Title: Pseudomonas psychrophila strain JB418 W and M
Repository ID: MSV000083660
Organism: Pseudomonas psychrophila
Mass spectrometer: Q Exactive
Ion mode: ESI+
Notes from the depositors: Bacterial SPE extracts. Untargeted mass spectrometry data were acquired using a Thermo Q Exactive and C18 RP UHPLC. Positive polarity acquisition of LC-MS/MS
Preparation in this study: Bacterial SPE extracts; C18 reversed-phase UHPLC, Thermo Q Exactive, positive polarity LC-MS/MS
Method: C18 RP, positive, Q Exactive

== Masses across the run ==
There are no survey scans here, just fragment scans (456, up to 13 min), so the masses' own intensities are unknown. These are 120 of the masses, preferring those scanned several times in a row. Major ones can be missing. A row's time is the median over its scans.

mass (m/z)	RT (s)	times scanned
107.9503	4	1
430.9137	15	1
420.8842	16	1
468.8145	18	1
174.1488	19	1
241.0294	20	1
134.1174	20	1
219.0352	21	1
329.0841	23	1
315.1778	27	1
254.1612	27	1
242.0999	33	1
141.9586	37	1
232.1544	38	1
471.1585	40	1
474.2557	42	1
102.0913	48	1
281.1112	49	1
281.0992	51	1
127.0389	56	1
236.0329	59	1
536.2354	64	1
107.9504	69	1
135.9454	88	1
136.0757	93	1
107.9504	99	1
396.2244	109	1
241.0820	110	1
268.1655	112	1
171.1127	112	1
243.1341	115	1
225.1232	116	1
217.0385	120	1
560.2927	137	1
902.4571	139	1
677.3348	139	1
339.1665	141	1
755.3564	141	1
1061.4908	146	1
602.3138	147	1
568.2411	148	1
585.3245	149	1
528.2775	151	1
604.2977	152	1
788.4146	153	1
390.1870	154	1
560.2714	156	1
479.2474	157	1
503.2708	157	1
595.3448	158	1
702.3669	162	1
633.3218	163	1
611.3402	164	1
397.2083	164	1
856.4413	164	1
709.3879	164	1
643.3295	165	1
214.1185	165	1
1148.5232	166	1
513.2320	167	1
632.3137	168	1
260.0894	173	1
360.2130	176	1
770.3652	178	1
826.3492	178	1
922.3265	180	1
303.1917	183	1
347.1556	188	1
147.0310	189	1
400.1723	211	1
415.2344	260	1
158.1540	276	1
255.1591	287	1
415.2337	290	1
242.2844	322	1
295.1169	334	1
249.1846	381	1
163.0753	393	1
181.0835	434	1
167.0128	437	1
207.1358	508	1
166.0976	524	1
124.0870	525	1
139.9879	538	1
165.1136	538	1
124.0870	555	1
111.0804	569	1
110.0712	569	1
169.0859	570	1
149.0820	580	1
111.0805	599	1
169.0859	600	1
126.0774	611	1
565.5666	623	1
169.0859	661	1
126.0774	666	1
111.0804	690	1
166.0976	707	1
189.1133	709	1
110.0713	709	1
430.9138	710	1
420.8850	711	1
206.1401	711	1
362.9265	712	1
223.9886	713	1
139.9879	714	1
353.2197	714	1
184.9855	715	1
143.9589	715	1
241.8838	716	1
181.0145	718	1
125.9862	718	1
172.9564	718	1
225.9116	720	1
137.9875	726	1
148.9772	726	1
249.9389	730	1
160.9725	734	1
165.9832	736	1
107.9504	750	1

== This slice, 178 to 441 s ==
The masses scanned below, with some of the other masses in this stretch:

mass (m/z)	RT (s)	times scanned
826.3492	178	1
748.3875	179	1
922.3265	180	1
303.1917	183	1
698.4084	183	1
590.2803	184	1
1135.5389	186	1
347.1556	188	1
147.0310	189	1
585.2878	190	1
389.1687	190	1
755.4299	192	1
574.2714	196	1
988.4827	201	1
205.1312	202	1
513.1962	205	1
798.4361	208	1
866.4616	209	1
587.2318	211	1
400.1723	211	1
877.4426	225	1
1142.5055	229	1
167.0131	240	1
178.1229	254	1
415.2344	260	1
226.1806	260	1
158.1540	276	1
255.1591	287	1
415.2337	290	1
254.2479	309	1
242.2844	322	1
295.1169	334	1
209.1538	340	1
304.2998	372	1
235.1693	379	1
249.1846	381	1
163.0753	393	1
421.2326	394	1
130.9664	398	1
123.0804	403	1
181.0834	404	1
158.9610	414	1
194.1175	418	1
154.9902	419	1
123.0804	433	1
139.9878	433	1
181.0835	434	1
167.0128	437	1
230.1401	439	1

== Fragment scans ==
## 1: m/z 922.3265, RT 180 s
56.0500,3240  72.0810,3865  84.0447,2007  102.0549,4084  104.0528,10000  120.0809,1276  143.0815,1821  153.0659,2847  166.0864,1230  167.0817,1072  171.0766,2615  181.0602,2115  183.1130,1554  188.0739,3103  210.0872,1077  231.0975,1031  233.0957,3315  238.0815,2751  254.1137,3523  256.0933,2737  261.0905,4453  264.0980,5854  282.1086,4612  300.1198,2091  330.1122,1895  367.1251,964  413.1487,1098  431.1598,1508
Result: Fragments with one fitting formula: 171.0766 C7H11N2O3+, 167.0817 C8H11N2O2+, 153.0659 C7H9N2O2+, 143.0815 C6H11N2O2+, 120.0809 C8H10N+, 102.0549 C4H8NO2+, 84.0447 C4H6NO+, 72.0810 C4H10N+, 56.0500 C3H6N+. Possible markers: 84.0447 (glutamate or glutamine fragment). Formula: undetermined. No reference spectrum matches.

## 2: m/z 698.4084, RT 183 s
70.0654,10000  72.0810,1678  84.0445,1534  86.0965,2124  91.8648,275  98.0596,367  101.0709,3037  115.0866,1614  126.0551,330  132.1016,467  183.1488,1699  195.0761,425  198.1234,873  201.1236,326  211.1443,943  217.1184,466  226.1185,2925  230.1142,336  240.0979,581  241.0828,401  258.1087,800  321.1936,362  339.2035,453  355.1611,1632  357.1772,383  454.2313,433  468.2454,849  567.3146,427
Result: C32H56N7O10+; most likely C32H55N7O10 as [M+H]+. No structure assigned.
Fragment ions:
- 468.2454 = C21H34N5O7+
- 339.2035 = C16H27N4O4+
- 258.1087 = C10H16N3O5+
- 240.0979 = C10H14N3O4+
- 226.1185 = C10H16N3O3+
- 217.1184 = C9H17N2O4+
- 211.1443 = C11H19N2O2+
- 198.1234 = C9H16N3O2+
- 195.0761 = C9H11N2O3+
- 183.1488 = C10H19N2O+
- 132.1016 = C6H14NO2+
- 115.0866 = C5H11N2O+
- 101.0709 = C4H9N2O+
- 86.0965 = C5H12N+
- 84.0445 = C4H6NO+
- 72.0810 = C4H10N+
- 70.0654 = C4H8N+

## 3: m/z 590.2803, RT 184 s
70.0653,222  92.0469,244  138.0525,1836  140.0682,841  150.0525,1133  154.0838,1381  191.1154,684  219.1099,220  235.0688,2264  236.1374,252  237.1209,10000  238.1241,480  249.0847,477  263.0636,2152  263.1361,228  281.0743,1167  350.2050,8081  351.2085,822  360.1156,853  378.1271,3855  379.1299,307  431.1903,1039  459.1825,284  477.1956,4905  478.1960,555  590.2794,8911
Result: C26H41N5NaO9+; most likely C26H41N5O9 as [M+Na]+. No structure assigned.
Fragment ions:
- 590.2794 = precursor
- 477.1956 = C20H30N4NaO8+ (loss of C6H11NO)
- 431.1903 = C19H28N4NaO6+ (loss of C7H13NO3)
- 350.2050 = C16H29N3NaO4+
- 281.0743 = C10H14N2NaO6+
- 263.0636 = C10H12N2NaO5+
- 249.0847 = C10H14N2NaO4+
- 237.1209 = C10H18N2NaO3+
- 235.0688 = C9H12N2NaO4+
- 191.1154 = C9H16N2NaO+
- 154.0838 = C6H13NNaO2+
- 150.0525 = C6H9NNaO2+
- 140.0682 = C5H11NNaO2+
- 138.0525 = C5H9NNaO2+

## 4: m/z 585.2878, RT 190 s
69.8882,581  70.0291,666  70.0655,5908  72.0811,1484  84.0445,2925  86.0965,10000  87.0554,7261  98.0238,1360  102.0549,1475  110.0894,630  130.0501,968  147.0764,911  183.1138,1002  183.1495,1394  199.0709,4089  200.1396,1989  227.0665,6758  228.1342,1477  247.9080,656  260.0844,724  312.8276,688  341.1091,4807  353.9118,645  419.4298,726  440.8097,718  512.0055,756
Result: Fragments with one fitting formula: 147.0764 C5H11N2O3+, 130.0501 C5H8NO3+, 102.0549 C4H8NO2+, 98.0238 C4H4NO2+, 87.0554 C3H7N2O+, 86.0965 C5H12N+, 84.0445 C4H6NO+, 72.0811 C4H10N+, 70.0655 C4H8N+, 70.0291 C3H4NO+. Possible markers: 86.0965 (leucine or isoleucine immonium), 84.0445 (glutamate or glutamine fragment), 70.0655 (proline immonium). Formula: undetermined. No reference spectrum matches.

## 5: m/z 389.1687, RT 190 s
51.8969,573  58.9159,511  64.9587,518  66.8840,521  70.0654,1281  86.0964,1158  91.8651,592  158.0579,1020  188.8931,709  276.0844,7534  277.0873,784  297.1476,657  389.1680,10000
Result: C18H26N2NaO6+; most likely C18H26N2O6 as [M+Na]+. No structure assigned. Another ion of the same compound would help confirm this.
Fragment ions:
- 389.1680 = precursor
- 276.0844 = C12H15NNaO5+ (loss of C6H11NO)
- 158.0579 = C8H9NNaO+
- 86.0964 = C5H12N+
- 70.0654 = C4H8N+

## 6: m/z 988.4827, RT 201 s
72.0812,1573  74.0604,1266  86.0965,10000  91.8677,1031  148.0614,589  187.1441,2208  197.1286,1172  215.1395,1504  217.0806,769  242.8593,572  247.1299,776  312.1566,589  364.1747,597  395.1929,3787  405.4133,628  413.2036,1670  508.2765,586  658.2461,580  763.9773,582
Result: Fragments with one fitting formula: 86.0965 C5H12N+, 74.0604 C3H8NO+, 72.0812 C4H10N+. Possible markers: 86.0965 (leucine or isoleucine immonium). Formula: undetermined. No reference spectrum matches.

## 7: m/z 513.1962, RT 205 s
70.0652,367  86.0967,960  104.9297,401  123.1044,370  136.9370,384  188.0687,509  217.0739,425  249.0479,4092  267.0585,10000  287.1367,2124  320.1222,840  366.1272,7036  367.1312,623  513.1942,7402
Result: Fragments with one fitting formula: 86.0967 C5H12N+. Tentative formulas, best first: C23H30N4NaO8+, score 0.10. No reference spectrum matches.

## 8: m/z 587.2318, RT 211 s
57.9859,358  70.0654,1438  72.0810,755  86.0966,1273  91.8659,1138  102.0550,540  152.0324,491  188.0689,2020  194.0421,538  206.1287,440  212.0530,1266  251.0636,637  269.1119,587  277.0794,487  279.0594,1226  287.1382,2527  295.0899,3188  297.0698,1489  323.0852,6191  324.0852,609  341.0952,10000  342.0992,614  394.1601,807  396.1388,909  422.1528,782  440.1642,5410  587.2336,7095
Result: Fragments with one fitting formula: 102.0550 C4H8NO2+, 86.0966 C5H12N+, 72.0810 C4H10N+, 70.0654 C4H8N+. Formula: undetermined. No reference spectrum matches.

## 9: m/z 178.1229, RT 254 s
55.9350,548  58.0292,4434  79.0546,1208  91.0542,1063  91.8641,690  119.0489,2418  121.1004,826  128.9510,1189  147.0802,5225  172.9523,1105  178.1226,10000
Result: C11H16NO+; most likely C11H15NO as [M+H]+. No structure assigned.
Chance of each structure for C11H15NO [M+H]+:
- N-methyl-4-propylbenzamide, CCCc1ccc(C(=O)NC)cc1: 0.10
- N-methyl-4-propan-2-ylbenzamide, CNC(=O)c1ccc(C(C)C)cc1: 0.04
- other: 0.86
Fragment ions:
- 178.1226 = precursor
- 147.0802 = C10H11O+ (loss of CH5N)
- 121.1004 = C9H13+ (loss of C2H3NO)
- 119.0489 = C8H7O+ (loss of C3H9N)
- 91.0542 = C7H7+ (loss of C4H9NO)
- 79.0546 = C6H7+ (loss of C5H9NO)
- 58.0292 = C2H4NO+ (loss of C9H12)

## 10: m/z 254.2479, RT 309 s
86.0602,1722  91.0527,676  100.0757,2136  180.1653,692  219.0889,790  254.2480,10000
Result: Ion formula C16H32NO+; adduct and structure open.
Fragment ions:
- 254.2480 = precursor
- 100.0757 = C5H10NO+ (loss of C11H22)
- 86.0602 = C4H8NO+ (loss of C12H24)

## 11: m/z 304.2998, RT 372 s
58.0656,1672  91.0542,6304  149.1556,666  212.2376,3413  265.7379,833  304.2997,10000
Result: [M]+ of C21H38N: Benzododecinium, CCCCCCCCCCCC[N+](C)(C)Cc1ccccc1, or an isomer much like it.
Fragment ions:
- 304.2997 = precursor
- 212.2376 = C14H30N+ (loss of C7H8)
- 91.0542 = C7H7+
- 58.0656 = C3H8N+

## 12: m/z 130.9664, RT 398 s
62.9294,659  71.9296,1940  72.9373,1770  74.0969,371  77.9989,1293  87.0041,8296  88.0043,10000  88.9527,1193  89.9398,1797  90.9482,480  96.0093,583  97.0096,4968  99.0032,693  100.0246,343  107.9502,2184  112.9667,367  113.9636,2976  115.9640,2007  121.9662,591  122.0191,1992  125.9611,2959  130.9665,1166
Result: Reads as iron adduct ion (FeC2H5NO2+). This scan alone may not settle the call.

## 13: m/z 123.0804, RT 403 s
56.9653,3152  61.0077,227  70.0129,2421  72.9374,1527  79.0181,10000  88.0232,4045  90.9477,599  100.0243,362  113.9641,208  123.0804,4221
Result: C8H11O+; most likely C8H10O as [M+H]+. No structure assigned.

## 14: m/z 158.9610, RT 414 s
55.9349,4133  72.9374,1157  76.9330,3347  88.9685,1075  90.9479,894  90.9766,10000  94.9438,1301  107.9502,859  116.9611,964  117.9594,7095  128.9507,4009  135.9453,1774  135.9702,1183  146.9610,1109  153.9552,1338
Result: Reads as inorganic or metal-containing ion.

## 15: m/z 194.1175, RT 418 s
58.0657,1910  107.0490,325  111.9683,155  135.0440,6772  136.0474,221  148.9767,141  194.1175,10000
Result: [M]+ of C11H16NO2; best candidate, uncertain: (4-carboxyphenyl)methyl-trimethylazanium, C[N+](C)(C)Cc1ccc(C(=O)O)cc1.
Chance of each structure for C11H16NO2 [M]+:
- (4-carboxyphenyl)methyl-trimethylazanium, C[N+](C)(C)Cc1ccc(C(=O)O)cc1: 0.58
- (3-carboxyphenyl)methyl-trimethylazanium, C[N+](C)(C)Cc1cccc(C(=O)O)c1: 0.06
- other: 0.36
Fragment ions:
- 194.1175 = precursor
- 135.0440 = C8H7O2+ (loss of C3H9N)
- 107.0490 = C7H7O+ (loss of C4H9NO)
- 58.0657 = C3H8N+ (loss of C8H8O2)

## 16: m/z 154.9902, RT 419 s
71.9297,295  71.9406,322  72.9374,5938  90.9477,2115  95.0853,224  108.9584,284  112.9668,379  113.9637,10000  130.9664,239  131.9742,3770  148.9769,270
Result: Reads as inorganic or metal-containing ion.

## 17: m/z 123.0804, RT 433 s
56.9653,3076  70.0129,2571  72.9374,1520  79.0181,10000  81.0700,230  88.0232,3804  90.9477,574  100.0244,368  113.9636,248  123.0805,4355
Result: C8H11O+; most likely C8H10O as [M+H]+. No structure assigned.

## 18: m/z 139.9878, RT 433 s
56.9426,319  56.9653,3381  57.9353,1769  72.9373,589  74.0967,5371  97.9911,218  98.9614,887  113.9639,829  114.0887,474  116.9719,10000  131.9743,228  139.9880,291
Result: Reads as inorganic or metal-containing ion.

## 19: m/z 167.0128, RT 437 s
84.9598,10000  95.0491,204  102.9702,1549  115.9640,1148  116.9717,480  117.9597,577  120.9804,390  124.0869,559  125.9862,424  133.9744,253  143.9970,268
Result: Reads as inorganic or metal-containing ion.

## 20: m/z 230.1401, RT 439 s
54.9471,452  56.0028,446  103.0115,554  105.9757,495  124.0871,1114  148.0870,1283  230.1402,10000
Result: Ion formula C12H16N5+; adduct and structure open. This scan alone may not settle the call.
Fragment ions:
- 230.1402 = precursor
- 148.0870 = C8H10N3+ (loss of C4H6N2)
- 124.0871 = C6H10N3+ (loss of C6H6N2)

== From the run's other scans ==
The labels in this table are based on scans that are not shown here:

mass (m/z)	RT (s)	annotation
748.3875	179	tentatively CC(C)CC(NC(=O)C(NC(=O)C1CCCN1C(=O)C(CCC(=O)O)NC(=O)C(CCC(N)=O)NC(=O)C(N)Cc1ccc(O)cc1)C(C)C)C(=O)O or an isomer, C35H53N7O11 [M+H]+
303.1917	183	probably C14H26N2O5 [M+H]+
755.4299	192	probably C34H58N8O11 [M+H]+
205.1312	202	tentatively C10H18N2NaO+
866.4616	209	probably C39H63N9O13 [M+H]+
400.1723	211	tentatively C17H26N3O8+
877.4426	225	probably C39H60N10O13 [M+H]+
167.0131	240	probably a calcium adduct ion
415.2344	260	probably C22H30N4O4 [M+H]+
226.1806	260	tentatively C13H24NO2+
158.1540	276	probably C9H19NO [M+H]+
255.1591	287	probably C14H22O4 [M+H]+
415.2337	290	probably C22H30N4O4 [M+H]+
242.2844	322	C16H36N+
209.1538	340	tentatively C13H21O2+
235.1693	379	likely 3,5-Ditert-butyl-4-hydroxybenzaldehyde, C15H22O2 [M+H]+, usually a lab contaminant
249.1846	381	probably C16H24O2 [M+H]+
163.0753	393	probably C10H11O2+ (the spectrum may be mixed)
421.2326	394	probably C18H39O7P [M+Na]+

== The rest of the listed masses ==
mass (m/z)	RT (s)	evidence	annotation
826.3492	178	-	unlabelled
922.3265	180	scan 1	unlabelled
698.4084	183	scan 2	probably C32H55N7O10 [M+H]+
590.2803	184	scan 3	probably C26H41N5O9 [M+Na]+
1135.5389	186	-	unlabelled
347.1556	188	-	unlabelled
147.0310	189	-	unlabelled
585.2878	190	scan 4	unlabelled
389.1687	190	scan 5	probably C18H26N2O6 [M+Na]+
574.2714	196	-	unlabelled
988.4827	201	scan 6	unlabelled
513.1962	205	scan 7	unlabelled
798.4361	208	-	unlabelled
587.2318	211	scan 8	unlabelled
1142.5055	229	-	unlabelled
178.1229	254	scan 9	probably C11H15NO [M+H]+
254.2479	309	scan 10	C16H32NO+
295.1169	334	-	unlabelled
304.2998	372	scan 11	Benzododecinium or an isomer, C21H38N [M]+, usually a lab contaminant
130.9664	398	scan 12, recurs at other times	probably an iron adduct ion (perhaps background, or a peak's tail)
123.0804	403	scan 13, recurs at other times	probably C8H10O [M+H]+ (perhaps background, or a peak's tail)
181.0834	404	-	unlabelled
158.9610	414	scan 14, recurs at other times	probably an inorganic or metal-containing ion (perhaps background, or a peak's tail)
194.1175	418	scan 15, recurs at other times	tentatively (4-carboxyphenyl)methyl-trimethylazanium, C11H16NO2 [M]+, usually a lab contaminant (perhaps background, or a peak's tail)
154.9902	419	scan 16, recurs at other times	probably an inorganic or metal-containing ion (perhaps background, or a peak's tail)
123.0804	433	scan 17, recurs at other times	probably C8H10O [M+H]+ (perhaps background, or a peak's tail)
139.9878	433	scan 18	probably an inorganic or metal-containing ion
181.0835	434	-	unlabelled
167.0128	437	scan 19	probably an inorganic or metal-containing ion
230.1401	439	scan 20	probably C12H16N5+